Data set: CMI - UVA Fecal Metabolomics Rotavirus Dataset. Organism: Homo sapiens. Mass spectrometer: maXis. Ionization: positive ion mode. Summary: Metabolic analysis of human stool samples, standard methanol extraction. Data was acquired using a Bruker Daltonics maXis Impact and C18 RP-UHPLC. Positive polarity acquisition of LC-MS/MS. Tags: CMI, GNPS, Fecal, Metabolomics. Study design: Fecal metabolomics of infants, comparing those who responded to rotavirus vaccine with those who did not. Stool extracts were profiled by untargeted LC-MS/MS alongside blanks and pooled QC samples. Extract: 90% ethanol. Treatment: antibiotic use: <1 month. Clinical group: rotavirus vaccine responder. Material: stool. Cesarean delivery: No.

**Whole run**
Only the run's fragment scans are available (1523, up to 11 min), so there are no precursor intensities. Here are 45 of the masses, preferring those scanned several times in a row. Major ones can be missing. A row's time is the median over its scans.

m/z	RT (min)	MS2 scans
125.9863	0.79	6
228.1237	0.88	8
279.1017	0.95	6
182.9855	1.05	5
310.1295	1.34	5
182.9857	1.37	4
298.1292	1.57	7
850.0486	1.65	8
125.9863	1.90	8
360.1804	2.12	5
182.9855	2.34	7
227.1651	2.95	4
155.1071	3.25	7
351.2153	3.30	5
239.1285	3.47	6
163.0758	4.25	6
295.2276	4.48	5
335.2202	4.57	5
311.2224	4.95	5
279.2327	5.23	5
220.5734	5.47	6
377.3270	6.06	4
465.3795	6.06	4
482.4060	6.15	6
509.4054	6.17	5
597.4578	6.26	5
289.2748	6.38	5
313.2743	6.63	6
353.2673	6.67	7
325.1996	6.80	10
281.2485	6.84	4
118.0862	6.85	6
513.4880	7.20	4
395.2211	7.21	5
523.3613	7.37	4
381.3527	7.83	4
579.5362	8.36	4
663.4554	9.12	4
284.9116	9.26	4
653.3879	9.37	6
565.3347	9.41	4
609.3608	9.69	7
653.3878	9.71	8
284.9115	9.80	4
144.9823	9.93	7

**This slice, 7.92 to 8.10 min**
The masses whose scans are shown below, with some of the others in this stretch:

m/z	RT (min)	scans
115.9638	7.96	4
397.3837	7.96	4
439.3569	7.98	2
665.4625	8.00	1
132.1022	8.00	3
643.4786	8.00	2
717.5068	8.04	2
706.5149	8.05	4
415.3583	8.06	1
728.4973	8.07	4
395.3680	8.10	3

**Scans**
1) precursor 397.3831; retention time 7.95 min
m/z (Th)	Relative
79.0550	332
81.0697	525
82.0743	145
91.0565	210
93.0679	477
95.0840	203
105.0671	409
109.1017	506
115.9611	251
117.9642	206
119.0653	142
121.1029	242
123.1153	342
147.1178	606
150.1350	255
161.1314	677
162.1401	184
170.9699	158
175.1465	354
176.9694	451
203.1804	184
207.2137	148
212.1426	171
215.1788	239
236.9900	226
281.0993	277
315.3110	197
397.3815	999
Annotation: Composition C29H49+; not identified further. A better scan would help confirm this. Some main peaks are unassigned, so the spectrum may be mixed.

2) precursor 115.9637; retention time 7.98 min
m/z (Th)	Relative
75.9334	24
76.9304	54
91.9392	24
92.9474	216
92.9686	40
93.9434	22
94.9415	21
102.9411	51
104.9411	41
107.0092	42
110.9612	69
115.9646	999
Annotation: Likely inorganic or metal-containing ion. (p = 0.80)

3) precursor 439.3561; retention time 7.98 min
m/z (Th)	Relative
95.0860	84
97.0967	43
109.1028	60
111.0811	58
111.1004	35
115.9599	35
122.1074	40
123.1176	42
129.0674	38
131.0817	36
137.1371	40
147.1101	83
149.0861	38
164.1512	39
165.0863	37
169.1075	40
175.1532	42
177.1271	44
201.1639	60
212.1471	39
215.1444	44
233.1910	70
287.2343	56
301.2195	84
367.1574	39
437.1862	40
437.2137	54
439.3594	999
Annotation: Best ion formula, uncertain: C30H47O2+. A better scan would help confirm this.

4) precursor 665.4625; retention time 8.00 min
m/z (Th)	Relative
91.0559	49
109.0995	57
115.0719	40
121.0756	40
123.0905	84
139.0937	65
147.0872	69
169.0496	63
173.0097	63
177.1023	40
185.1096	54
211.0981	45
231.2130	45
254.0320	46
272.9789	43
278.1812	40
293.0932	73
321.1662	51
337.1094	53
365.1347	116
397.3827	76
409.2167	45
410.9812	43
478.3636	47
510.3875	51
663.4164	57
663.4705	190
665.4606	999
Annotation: Best ion formula, uncertain: C36H66NaO9+. This ion alone may not settle the call.

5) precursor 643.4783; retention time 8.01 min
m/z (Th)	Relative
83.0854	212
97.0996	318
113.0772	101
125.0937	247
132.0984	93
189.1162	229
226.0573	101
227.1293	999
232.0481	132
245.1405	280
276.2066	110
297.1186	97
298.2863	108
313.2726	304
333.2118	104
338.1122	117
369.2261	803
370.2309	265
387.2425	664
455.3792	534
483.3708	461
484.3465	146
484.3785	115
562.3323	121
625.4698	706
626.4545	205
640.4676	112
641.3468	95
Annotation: Best ion formula, uncertain: C36H67O9+. A better scan would help confirm this.

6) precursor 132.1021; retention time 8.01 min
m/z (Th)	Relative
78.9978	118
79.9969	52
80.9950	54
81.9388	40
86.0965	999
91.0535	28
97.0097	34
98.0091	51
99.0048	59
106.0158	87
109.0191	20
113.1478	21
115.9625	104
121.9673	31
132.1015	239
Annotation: Tentatively Leucine, CC(C)CC(N)C(=O)O or a related isomer (C6H13NO2, [M+H]+). (p = 0.51).
Fragment ions:
86.0965 C5H12N+ loss of CH2O2
132.1015 C6H14NO2+ (precursor)

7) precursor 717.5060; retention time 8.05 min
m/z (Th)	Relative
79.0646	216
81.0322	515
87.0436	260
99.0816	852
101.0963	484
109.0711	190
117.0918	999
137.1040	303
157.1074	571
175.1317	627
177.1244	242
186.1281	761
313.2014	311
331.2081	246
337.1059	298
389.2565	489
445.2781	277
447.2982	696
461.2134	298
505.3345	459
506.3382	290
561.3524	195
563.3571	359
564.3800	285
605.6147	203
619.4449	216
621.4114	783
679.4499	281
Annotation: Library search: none. No confident formula. Small ions: 117.0918 C6H13O2+, 101.0963 C6H13O+, 87.0436 C4H7O2+.

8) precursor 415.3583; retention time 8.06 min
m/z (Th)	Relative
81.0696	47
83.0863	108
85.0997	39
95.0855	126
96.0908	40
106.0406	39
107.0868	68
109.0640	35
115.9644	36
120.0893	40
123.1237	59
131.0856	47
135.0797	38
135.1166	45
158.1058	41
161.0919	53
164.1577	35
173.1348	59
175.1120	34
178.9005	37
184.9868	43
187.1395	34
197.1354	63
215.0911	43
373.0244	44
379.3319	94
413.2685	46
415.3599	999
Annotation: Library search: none. No confident formula. Small ions: 161.0919 C6H13N2O3+, 135.1166 C10H15+, 131.0856 C10H11+, 95.0855 C7H11+, 83.0863 C6H11+, 81.0696 C6H9+.

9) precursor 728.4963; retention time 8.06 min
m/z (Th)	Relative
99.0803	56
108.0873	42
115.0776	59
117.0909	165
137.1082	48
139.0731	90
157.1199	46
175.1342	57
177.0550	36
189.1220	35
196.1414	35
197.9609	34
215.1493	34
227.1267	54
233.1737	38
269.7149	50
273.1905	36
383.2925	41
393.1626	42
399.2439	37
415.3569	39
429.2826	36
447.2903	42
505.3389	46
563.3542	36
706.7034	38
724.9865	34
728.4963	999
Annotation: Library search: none. No confident formula. Small ions: 117.0909 C6H13O2+.

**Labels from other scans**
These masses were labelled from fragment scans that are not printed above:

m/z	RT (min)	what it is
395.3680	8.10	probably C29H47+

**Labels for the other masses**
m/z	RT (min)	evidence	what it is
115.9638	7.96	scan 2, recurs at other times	probably an inorganic or metal-containing ion (perhaps background, or a peak's tail)
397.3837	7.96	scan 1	probably C29H49+ (the spectrum may be mixed)
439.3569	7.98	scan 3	tentatively C30H47O2+
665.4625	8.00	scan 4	tentatively C36H66NaO9+
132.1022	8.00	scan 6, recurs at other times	tentatively Leucine or an isomer, C6H13NO2 [M+H]+ (perhaps background, or a peak's tail)
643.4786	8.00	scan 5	tentatively C36H67O9+
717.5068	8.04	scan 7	unlabelled
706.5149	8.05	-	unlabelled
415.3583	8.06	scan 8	unlabelled
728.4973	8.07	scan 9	unlabelled